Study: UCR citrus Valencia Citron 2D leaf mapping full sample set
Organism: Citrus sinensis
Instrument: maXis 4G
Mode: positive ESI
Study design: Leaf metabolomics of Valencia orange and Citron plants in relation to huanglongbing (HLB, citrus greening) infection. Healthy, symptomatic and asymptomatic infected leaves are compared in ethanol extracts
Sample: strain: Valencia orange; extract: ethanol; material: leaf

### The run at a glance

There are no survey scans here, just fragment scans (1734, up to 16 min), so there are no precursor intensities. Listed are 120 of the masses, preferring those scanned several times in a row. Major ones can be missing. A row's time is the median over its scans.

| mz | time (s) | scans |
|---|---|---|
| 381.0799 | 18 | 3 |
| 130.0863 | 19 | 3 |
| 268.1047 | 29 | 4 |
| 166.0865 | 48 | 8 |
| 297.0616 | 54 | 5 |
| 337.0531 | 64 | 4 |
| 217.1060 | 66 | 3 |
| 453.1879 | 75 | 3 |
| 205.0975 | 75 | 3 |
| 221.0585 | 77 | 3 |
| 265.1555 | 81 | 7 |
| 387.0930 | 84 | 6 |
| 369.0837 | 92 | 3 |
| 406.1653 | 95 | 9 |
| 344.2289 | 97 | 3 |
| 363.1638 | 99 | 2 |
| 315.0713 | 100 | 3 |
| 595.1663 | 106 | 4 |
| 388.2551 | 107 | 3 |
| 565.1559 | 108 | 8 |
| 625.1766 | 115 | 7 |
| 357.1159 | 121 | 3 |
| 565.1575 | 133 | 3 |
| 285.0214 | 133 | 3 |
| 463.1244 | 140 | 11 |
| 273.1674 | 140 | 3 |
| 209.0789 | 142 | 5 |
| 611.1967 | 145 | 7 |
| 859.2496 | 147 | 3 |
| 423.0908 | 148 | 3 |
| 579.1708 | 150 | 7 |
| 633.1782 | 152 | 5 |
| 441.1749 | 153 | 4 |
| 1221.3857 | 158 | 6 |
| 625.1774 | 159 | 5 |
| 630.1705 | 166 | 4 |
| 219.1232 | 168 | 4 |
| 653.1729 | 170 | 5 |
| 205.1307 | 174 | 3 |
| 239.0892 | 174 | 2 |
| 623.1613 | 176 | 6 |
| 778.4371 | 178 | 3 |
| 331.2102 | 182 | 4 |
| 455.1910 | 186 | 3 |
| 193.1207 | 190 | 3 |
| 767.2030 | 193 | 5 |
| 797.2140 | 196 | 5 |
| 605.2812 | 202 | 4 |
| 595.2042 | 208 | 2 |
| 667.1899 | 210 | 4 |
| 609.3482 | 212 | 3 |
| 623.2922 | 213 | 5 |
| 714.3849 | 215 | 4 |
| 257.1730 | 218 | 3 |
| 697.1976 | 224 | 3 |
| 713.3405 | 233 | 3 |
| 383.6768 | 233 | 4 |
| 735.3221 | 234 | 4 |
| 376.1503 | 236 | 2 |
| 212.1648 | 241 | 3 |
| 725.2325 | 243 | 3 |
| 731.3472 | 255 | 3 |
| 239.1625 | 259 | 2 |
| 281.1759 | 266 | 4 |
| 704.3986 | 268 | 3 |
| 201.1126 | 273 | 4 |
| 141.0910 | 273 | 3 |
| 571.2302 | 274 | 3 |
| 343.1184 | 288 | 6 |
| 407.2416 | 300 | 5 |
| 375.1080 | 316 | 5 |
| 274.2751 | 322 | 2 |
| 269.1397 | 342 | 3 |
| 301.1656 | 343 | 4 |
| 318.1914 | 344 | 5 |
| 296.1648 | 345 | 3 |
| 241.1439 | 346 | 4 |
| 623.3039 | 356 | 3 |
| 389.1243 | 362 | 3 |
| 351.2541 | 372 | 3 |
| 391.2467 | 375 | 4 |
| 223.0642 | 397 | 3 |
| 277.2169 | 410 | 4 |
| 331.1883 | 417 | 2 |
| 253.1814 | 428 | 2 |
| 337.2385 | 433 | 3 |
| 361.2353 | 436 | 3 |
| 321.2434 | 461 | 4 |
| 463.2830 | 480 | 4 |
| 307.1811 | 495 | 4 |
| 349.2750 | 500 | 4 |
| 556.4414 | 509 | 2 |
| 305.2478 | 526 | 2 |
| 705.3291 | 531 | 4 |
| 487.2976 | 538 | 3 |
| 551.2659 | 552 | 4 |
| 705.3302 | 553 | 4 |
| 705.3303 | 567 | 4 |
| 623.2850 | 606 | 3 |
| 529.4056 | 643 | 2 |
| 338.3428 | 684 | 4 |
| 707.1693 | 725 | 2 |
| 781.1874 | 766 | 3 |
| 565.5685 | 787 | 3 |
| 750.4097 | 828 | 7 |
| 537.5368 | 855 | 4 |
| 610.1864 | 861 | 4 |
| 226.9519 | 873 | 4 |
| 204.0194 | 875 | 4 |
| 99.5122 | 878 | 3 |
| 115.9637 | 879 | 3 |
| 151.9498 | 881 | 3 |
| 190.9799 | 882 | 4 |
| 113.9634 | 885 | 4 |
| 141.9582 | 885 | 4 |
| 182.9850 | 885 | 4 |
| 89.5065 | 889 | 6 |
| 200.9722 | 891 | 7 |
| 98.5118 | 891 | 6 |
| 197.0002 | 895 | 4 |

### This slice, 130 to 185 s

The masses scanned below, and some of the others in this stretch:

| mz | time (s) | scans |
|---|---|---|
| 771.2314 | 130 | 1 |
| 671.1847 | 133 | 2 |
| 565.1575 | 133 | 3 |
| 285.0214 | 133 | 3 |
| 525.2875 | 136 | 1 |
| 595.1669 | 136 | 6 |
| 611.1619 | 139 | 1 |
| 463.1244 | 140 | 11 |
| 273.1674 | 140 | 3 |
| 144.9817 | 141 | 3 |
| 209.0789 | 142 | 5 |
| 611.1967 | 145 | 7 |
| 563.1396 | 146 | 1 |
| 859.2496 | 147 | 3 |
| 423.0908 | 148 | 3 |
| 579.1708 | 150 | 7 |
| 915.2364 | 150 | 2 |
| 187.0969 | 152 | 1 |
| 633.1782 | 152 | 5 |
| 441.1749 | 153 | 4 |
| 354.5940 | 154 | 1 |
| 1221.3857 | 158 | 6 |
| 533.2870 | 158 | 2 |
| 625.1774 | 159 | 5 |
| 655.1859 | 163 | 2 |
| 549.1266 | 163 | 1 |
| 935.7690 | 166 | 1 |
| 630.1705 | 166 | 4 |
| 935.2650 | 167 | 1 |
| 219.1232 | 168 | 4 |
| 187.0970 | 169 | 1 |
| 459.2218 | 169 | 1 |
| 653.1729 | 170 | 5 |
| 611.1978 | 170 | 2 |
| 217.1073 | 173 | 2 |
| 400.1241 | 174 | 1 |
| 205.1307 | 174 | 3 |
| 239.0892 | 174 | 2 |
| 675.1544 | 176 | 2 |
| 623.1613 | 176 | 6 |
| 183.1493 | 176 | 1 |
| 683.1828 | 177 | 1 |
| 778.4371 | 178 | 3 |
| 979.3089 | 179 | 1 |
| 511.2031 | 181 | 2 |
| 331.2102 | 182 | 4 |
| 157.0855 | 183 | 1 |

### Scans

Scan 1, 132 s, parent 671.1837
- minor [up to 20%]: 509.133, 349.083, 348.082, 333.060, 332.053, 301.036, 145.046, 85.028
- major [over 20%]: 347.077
Ion C29H35O18+, likely [M+H]+ of C29H34O18; structure open. Estimated probability 0.98. Likely class: Flavonoids.
Ranked candidates for C29H34O18 [M+H]+:
8% COc1cc(-c2oc3cc(O)c(OC)c(O)c3c(=O)c2OC2OC(COC3OC(CO)C(O)C(O)C3O)C(O)C(O)C2O)ccc1O
3% Limocitrin 3-O-sophoroside, COc1cc(-c2oc3c(OC)c(O)cc(O)c3c(=O)c2OC2OC(CO)C(O)C(O)C2OC2OC(CO)C(O)C(O)C2O)ccc1O
3% COc1cc(-c2oc3c(OC)c(O)cc(O)c3c(=O)c2OC2OC(COC3OC(CO)C(O)C(O)C3O)C(O)C(O)C2O)ccc1O (in silico)
86% something else
Annotated peaks:
347.077 = C17H15O8+

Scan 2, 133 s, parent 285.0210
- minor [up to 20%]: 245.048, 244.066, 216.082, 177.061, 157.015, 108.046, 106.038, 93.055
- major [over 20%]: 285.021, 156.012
Tentatively Sulfachloropyridazine, Nc1ccc(S(=O)(=O)Nc2ccc(Cl)nn2)cc1 (C10H9ClN4O2S, [M+H]+). Estimated probability 0.58. Likely class: Benzene and substituted derivatives.
Ranked candidates for C10H9ClN4O2S [M+H]+:
58% Sulfachloropyridazine, Nc1ccc(S(=O)(=O)Nc2ccc(Cl)nn2)cc1
36% Sulfaclozine, Nc1ccc(S(=O)(=O)Nc2cncc(Cl)n2)cc1
6% something else
Annotated peaks:
156.012 = C6H6NO2S+
285.021 = precursor

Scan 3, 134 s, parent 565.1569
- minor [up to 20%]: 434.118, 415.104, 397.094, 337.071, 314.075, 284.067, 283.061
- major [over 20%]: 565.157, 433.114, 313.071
Ion C26H29O14+, likely [M+H]+ of C26H28O14; structure open. Estimated probability 1.00. Likely class: Flavonoids.
Ranked candidates for C26H28O14 [M+H]+:
10% Isovitexin 2''-O-arabinoside, O=c1cc(-c2ccc(O)cc2)oc2cc(O)c(C3OC(CO)C(O)C(O)C3OC3OCC(O)C(O)C3O)c(O)c12
6% O=c1cc(-c2ccc(O)cc2)oc2c(C3OC(CO)C(O)C(O)C3OC3OCC(O)C(O)C3O)c(O)cc(O)c12
4% O=c1cc(-c2ccc(O)cc2)oc2c(C3OC(CO)C(O)C(O)C3OC3OC(CO)C(O)C3O)c(O)cc(O)c12
80% something else
Annotated peaks:
283.061 = C16H11O5+
313.071 = C17H13O6+
337.071 = C19H13O6+
433.114 = C21H21O10+
565.157 = precursor

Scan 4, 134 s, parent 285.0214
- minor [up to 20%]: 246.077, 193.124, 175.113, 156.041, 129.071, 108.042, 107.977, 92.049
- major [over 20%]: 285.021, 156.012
Likely Sulfachloropyridazine, Nc1ccc(S(=O)(=O)Nc2ccc(Cl)nn2)cc1 (C10H9ClN4O2S, [M+H]+). Estimated probability 0.86. Likely class: Benzene and substituted derivatives.
Ranked candidates for C10H9ClN4O2S [M+H]+:
86% Sulfachloropyridazine, Nc1ccc(S(=O)(=O)Nc2ccc(Cl)nn2)cc1
4% Sulfaclozine, Nc1ccc(S(=O)(=O)Nc2cncc(Cl)n2)cc1
10% something else
Annotated peaks:
92.049 = C6H6N+
156.012 = C6H6NO2S+
285.021 = precursor

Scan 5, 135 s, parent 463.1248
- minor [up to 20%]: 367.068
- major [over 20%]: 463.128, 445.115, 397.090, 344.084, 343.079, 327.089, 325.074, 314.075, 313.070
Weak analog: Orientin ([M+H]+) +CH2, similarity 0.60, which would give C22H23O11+. Losses from the precursor: H2O to 445.115.

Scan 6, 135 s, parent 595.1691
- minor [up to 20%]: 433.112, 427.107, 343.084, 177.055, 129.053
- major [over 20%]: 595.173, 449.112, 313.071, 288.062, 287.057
Ion formula C27H31O15+; adduct and structure open.

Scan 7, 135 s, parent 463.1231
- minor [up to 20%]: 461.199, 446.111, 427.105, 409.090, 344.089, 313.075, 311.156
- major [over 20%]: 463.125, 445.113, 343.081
Ion formula C22H23O11+; adduct and structure open. Estimated probability 0.99.
Annotated peaks:
313.075 = C10H17O11+
343.081 = C18H15O7+
409.090 = C22H17O8+
445.113 = C22H21O10+
463.125 = precursor

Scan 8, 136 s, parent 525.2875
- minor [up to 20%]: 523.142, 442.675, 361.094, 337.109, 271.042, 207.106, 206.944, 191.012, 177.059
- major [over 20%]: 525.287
Tentative composition C22H46NaO12+. Another ion of the same compound would help confirm this.

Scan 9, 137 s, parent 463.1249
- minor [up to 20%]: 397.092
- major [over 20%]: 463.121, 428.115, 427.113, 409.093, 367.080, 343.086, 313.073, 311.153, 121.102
Ion formula C22H23O11+; adduct and structure open. A better scan would help confirm this.

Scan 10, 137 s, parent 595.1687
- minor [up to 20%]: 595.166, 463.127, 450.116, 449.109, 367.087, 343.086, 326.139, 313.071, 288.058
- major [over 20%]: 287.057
Ion formula C27H31O15+; adduct and structure open.

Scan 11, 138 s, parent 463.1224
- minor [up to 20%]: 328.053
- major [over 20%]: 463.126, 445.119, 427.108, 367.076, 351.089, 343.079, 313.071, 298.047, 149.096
Ion formula C22H23O11+; adduct and structure open.

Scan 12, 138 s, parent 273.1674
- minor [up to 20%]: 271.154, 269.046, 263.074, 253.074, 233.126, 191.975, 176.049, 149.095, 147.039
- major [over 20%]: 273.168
Ion formula C12H26NaO5+; adduct and structure open. Another ion of the same compound would help confirm this.

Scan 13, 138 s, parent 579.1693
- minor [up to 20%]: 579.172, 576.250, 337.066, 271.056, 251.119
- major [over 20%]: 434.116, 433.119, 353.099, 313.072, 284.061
Ion formula C27H31O14+; adduct and structure open.

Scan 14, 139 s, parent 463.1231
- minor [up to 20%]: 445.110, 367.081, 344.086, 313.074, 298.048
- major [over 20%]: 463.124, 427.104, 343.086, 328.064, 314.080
Ion formula C22H23O11+; adduct and structure open. Estimated probability 0.98.
Annotated peaks:
313.074 = C10H17O11+
367.081 = C20H15O7+
427.104 = C22H19O9+
445.110 = C22H21O10+
463.124 = precursor

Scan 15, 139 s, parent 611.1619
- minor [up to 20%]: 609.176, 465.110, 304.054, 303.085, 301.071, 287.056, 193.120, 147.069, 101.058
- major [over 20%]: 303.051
Ion formula C27H31O16+; adduct and structure open. Estimated probability 1.00. Likely class: Flavonoids.
Annotated peaks:
193.120 = C12H17O2+
287.056 = C15H11O6+
301.071 = C16H13O6+
303.051 = C15H11O7+
303.085 = C16H15O6+

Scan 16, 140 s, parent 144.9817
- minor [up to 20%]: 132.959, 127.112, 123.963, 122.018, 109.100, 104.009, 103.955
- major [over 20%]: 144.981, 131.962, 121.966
Likely inorganic or metal-containing ion. Estimated probability 0.80.

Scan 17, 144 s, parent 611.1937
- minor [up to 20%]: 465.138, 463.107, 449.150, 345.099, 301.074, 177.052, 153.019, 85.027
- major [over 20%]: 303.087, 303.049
[M+H]+ of C28H34O15; a weak lead is Hesperidin, COc1ccc(C2CC(=O)c3c(O)cc(OC4OC(COC5OC(C)C(O)C(O)C5O)C(O)C(O)C4O)cc3O2)cc1O or something close to it. Estimated probability 0.64. Likely class: Flavonoids.
Annotated peaks:
85.027 = C4H5O2+
153.019 = C7H5O4+
301.074 = C9H17O11+
303.049 = C15H11O7+
303.087 = C16H15O6+
345.099 = C11H21O12+
463.107 = C18H23O14+
465.138 = C22H25O11+

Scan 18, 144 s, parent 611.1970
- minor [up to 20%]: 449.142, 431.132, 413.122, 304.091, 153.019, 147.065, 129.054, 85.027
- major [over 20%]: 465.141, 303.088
C28H34O15, [M+H]+: Hesperidin or an isomer (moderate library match). COc1ccc(C2CC(=O)c3c(O)cc(OC4OC(COC5OC(C)C(O)C(O)C5O)C(O)C(O)C4O)cc3O2)cc1O Ambiguous: 7-[(2-O-alpha-L-Rhamnopyranosyl-beta-D-glucopyranosyl)oxy]-4',5-dihydroxy-3'-methoxyflavanone (COc1cc(C2CC(=O)c3c(O)cc(OC4OC(CO)C(O)C(O)C4OC4OC(C)C(O)C(O)C4O)cc3O2)ccc1O) fits too. Compound class: Phenylpropanoids and polyketides > Flavonoids.
Annotated peaks:
85.027 = C4H5O2+
129.054 = C6H9O3+
147.065 = C6H11O4+
303.088 = C16H15O6+
413.122 = C22H21O8+
431.132 = C22H23O9+
449.142 = C22H25O10+
465.141 = C22H25O11+

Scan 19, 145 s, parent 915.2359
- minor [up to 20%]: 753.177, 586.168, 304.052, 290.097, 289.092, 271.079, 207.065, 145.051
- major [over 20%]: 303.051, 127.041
Tentative composition C39H47O25+. A better scan would help confirm this. Estimated probability 0.83.
Annotated peaks:
207.065 = C11H11O4+
271.079 = C12H15O7+
289.092 = C12H17O8+
303.051 = C15H11O7+

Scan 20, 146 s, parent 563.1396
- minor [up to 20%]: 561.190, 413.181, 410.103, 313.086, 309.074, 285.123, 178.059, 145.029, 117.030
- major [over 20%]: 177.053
Tentative composition C26H27O14+. A better scan would help confirm this. Estimated probability 0.79.
Ranked candidates for C26H26O14 [M+H]+:
14% COc1cc(C=CC(=O)OC(C(=O)O)C(O)C(OC(=O)C=Cc2ccc(O)c(OC)c2)C(O)C(=O)O)ccc1O
86% something else
Annotated peaks:
145.029 = C9H5O2+
177.053 = C10H9O3+
309.074 = C18H13O5+

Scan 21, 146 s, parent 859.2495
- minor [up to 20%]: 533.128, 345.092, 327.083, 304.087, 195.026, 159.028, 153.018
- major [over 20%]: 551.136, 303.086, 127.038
Ion C37H47O23+, likely [M+H]+ of C37H46O23; structure open. Estimated probability 0.89. Likely class: Flavonoids.
Annotated peaks:
127.038 = C6H7O3+
153.018 = C7H5O4+
159.028 = C6H7O5+
303.086 = C16H15O6+
327.083 = C18H15O6+
345.092 = C25H13O2+
533.128 = C25H25O13+
551.136 = C25H27O14+

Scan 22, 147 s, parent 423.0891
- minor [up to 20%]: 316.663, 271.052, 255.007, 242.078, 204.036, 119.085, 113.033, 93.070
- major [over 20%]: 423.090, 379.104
Tentative composition C17H20NaO11+. A better scan would help confirm this.

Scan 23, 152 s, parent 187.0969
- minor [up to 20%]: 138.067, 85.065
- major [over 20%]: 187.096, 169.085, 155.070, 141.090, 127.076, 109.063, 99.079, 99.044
Ion C9H15O4+, likely [M+H]+ of C9H14O4; structure open. Estimated probability 0.95.
Ranked candidates for C9H14O4 [M+H]+:
5% 2-methoxycarbonyl-1,2-dimethylcyclobutane-1-carboxylic acid, COC(=O)C1(C)CCC1(C)C(=O)O
4% pentanedioic acid 2-(1-methylethylidene)-1-methyl ester, COC(=O)C(CCC(=O)O)=C(C)C
4% methyl 2,5-dimethyl-6-oxooxane-2-carboxylate, COC(=O)C1(C)CCC(C)C(=O)O1
87% something else
Annotated peaks:
85.065 = C5H9O+
99.044 = C5H7O2+
99.079 = C6H11O+
127.076 = C7H11O2+
141.090 = C8H13O2+
155.070 = C8H11O3+
169.085 = C9H13O3+
187.096 = precursor

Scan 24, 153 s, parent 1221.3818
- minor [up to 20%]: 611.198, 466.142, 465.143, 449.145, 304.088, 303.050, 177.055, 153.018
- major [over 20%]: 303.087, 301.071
Ion formula C56H69O30+; adduct and structure open. Estimated probability 1.00. Likely class: Flavonoids.
Annotated peaks:
153.018 = C7H5O4+
177.055 = C10H9O3+
301.071 = C16H13O6+
303.050 = C15H11O7+
303.087 = C16H15O6+
449.145 = C22H25O10+

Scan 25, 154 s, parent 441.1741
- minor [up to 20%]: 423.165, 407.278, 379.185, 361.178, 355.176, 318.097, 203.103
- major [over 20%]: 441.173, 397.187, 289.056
Tentative composition C19H30NaO10+. A better scan would help confirm this.

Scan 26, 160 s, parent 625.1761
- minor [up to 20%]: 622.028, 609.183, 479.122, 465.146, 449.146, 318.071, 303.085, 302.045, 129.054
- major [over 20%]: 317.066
Formula C28H32O16, ion [M+H]+. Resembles isorhamnetin-3-O-rutinoside (COc1cc(-c2oc3cc(O)cc(O)c3c(=O)c2OC2OC(COC3OC(C)C(O)C(O)C3O)C(O)C(O)C2O)ccc1O) but not peak for peak; possibly an isomer. The spectrum does not separate it from Isorhamnetin 3-O-neohesperidoside (COc1cc(-c2oc3cc(O)cc(O)c3c(=O)c2OC2OC(CO)C(O)C(O)C2OC2OC(C)C(O)C(O)C2O)ccc1O). Belongs to Phenylpropanoids and polyketides > Flavonoids.
Annotated peaks:
129.054 = C6H9O3+
317.066 = C16H13O7+

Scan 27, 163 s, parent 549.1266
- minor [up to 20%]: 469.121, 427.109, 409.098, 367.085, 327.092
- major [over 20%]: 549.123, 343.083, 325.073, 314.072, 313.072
Tentative composition C25H25O14+. Estimated probability 0.83.
Annotated peaks:
313.072 = C17H13O6+
325.073 = C11H17O11+
343.083 = C18H15O7+
367.085 = C13H19O12+
549.123 = precursor

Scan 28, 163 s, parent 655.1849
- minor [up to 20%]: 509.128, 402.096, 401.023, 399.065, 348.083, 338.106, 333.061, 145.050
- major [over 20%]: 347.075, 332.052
Ion formula C29H35O17+; adduct and structure open. Estimated probability 0.99.
Annotated peaks:
145.050 = C6H9O4+
333.061 = C16H13O8+
347.075 = C17H15O8+
509.128 = C23H25O13+

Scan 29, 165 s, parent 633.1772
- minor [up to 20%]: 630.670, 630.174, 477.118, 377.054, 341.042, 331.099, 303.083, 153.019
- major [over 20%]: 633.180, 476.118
Tentative composition C28H34NaO15+. Estimated probability 0.86.
Ranked candidates for C28H34O15 [M+Na]+:
10% Hesperidin, COc1ccc(C2CC(=O)c3c(O)cc(OC4OC(COC5OC(C)C(O)C(O)C5O)C(O)C(O)C4O)cc3O2)cc1O
90% something else
Annotated peaks:
303.083 = C14H16NaO6+
633.180 = precursor

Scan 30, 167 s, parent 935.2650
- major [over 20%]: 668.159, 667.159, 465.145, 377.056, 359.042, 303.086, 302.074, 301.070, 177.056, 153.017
Tentative composition C39H51O26+. Estimated probability 0.88.
Annotated peaks:
153.017 = C7H5O4+
301.070 = C16H13O6+
303.086 = C16H15O6+
359.042 = C10H15O14+
667.159 = C22H35O23+

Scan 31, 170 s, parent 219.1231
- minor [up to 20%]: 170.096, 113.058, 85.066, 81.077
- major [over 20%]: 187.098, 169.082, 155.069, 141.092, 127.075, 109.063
Tentative composition C10H19O5+. A better scan would help confirm this.

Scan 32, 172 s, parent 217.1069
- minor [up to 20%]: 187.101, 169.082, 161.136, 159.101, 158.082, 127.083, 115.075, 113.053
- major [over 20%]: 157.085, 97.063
Tentative composition C10H17O5+. Estimated probability 0.54.
Ranked candidates for C10H16O5 [M+H]+:
11% (2-acetyloxy-4,5-dimethyloxolan-3-yl) acetate, CC(=O)OC1OC(C)C(C)C1OC(C)=O
4% [(1R,3R)-3-acetyloxy-5-hydroxycyclohexyl] acetate, CC(=O)OC1CC(O)CC(OC(C)=O)C1
3% (6-acetyloxy-2-methyloxan-3-yl) acetate, CC(=O)OC1CCC(OC(C)=O)C(C)O1
82% something else
Annotated peaks:
115.075 = C6H11O2+
157.085 = C8H13O3+
159.101 = C8H15O3+

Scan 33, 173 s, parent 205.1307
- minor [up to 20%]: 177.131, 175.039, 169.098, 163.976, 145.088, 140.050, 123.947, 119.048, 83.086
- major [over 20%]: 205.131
Tentative composition C10H18N2NaO+. A better scan would help confirm this.

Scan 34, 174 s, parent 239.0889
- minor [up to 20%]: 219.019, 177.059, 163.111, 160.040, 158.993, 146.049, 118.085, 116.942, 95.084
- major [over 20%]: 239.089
Ion formula C10H16NaO5+; adduct and structure open. Another ion of the same compound would help confirm this.

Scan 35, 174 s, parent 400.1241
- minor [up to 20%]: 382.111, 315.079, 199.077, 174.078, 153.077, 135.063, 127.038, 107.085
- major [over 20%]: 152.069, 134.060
Ion C17H22NO10+, likely [M+H]+ of C17H21NO10; structure open. Estimated probability 0.93.
Ranked candidates for C17H21NO10 [M+H]+:
14% CNc1ccccc1C(=O)OC1OC(COC(=O)CC(=O)O)C(O)C(O)C1O (in silico)
86% something else
Annotated peaks:
107.085 = C8H11+
127.038 = C6H7O3+
134.060 = C8H8NO+
382.111 = C17H20NO9+

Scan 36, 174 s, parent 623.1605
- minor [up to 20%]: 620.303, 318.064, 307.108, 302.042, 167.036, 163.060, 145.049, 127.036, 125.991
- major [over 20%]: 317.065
Ion C28H31O16+, likely [M+H]+ of C28H30O16; structure open. Estimated probability 0.80. Likely class: Flavonoids.
Annotated peaks:
145.049 = C6H9O4+
163.060 = C6H11O5+
317.065 = C16H13O7+

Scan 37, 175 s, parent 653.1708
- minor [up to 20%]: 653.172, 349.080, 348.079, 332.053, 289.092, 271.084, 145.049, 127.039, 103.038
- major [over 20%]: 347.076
Ion formula C29H33O17+; adduct and structure open. Estimated probability 1.00.
Annotated peaks:
127.039 = C6H7O3+
145.049 = C6H9O4+
347.076 = C17H15O8+
653.172 = precursor

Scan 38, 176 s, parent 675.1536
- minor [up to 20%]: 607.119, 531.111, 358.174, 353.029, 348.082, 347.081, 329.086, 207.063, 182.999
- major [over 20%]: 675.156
Ion C29H32NaO17+, likely [M+Na]+ of C29H32O17; structure open. Estimated probability 0.79.
Ranked candidates for C29H32O17 [M+Na]+:
44% COc1cc(-c2oc3c(OC)c(O)cc(O)c3c(=O)c2OC2OC(COC(=O)CC(C)(O)CC(=O)O)C(O)C(O)C2O)ccc1O
6% CC1OC(OCC2OC(Oc3c(-c4ccc(O)c(O)c4)oc4cc(OCCO)cc(O)c4c3=O)=C(O)C(O)C2O)C(O)C(O)C1O
50% something else
Annotated peaks:
207.063 = C9H12NaO4+
675.156 = precursor

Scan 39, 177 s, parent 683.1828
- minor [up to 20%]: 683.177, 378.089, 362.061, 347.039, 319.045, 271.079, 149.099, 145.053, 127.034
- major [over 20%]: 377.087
Ion C30H35O18+, likely [M+H]+ of C30H34O18; structure open. Estimated probability 0.89.
Annotated peaks:
271.079 = C12H15O7+
319.045 = C15H11O8+
347.039 = C16H11O9+
377.087 = C18H17O9+
683.177 = precursor

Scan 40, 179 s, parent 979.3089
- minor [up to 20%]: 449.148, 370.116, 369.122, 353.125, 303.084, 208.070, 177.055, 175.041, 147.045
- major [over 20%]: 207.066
Ion formula C45H55O24+; adduct and structure open. Estimated probability 0.99.
Annotated peaks:
147.045 = C9H7O2+
177.055 = C10H9O3+
207.066 = C11H11O4+
303.084 = C16H15O6+
353.125 = C17H21O8+
449.148 = C15H29O15+

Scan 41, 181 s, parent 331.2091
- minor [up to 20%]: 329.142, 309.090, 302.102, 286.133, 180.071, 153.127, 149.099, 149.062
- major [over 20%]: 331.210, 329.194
Ion formula C15H32NaO6+; adduct and structure open. Another ion of the same compound would help confirm this.

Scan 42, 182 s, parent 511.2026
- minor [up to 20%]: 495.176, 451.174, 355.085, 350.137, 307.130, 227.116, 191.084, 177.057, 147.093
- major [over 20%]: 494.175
Ranked ion formulas (unconfirmed): C25H30F3N2O6+ 0.45; C23H29F2N4O7+ 0.15. Losses from the precursor: NH3 to 494.175.

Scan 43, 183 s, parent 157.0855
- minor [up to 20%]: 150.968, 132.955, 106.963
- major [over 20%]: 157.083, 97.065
Ion C8H13O3+, likely [M+H]+ of C8H12O3; structure open. Estimated probability 0.73.
Annotated peaks:
97.065 = C6H9O+

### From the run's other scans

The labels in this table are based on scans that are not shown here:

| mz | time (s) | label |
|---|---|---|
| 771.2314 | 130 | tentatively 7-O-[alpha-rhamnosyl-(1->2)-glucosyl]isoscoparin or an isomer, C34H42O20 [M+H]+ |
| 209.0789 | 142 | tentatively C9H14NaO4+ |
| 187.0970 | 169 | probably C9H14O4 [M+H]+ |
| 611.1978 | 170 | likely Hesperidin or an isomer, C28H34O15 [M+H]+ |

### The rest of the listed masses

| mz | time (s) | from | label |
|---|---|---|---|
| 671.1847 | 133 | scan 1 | probably C29H34O18 [M+H]+ |
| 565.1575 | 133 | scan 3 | probably C26H28O14 [M+H]+ |
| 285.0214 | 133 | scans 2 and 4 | likely Sulfachloropyridazine, C10H9ClN4O2S [M+H]+, often an added standard |
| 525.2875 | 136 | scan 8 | tentatively C22H46NaO12+ |
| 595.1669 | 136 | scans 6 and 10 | probably C27H31O15+ |
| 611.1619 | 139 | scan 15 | C27H31O16+ |
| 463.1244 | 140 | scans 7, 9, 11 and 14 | C22H23O11+ |
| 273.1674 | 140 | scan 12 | probably C12H26NaO5+ |
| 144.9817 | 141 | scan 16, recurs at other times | probably an inorganic or metal-containing ion (perhaps background, or a peak's tail) |
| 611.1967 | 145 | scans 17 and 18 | tentatively Hesperidin or an isomer, C28H34O15 [M+H]+ |
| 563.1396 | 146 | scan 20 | tentatively C26H27O14+ |
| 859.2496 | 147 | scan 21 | probably C37H46O23 [M+H]+ |
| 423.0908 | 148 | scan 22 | tentatively C17H20NaO11+ |
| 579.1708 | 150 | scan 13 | probably C27H31O14+ |
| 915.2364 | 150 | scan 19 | tentatively C39H47O25+ |
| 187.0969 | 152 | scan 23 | probably C9H14O4 [M+H]+ |
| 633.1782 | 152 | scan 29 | tentatively C28H34NaO15+ |
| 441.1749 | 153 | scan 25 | tentatively C19H30NaO10+ |
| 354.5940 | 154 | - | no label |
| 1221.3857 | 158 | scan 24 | C56H69O30+ |
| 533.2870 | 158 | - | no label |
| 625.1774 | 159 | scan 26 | tentatively isorhamnetin-3-O-rutinoside or an isomer, C28H32O16 [M+H]+ |
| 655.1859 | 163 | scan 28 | C29H35O17+ |
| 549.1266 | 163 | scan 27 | tentatively C25H25O14+ |
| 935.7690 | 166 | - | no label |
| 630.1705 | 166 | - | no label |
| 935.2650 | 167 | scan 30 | tentatively C39H51O26+ |
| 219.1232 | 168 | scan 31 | tentatively C10H19O5+ |
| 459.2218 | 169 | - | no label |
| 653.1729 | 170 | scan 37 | C29H33O17+ |
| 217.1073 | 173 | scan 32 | tentatively C10H17O5+ |
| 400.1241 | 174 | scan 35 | probably C17H21NO10 [M+H]+ |
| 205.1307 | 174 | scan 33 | tentatively C10H18N2NaO+ |
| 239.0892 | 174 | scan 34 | probably C10H16NaO5+ |
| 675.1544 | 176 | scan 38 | probably C29H32O17 [M+Na]+ |
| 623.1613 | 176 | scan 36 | probably C28H30O16 [M+H]+ |
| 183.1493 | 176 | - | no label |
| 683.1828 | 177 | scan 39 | probably C30H34O18 [M+H]+ |
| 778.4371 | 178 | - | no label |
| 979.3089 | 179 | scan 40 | C45H55O24+ |
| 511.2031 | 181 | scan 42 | no label |
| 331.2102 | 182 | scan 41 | probably C15H32NaO6+ |
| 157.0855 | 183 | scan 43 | probably C8H12O3 [M+H]+ |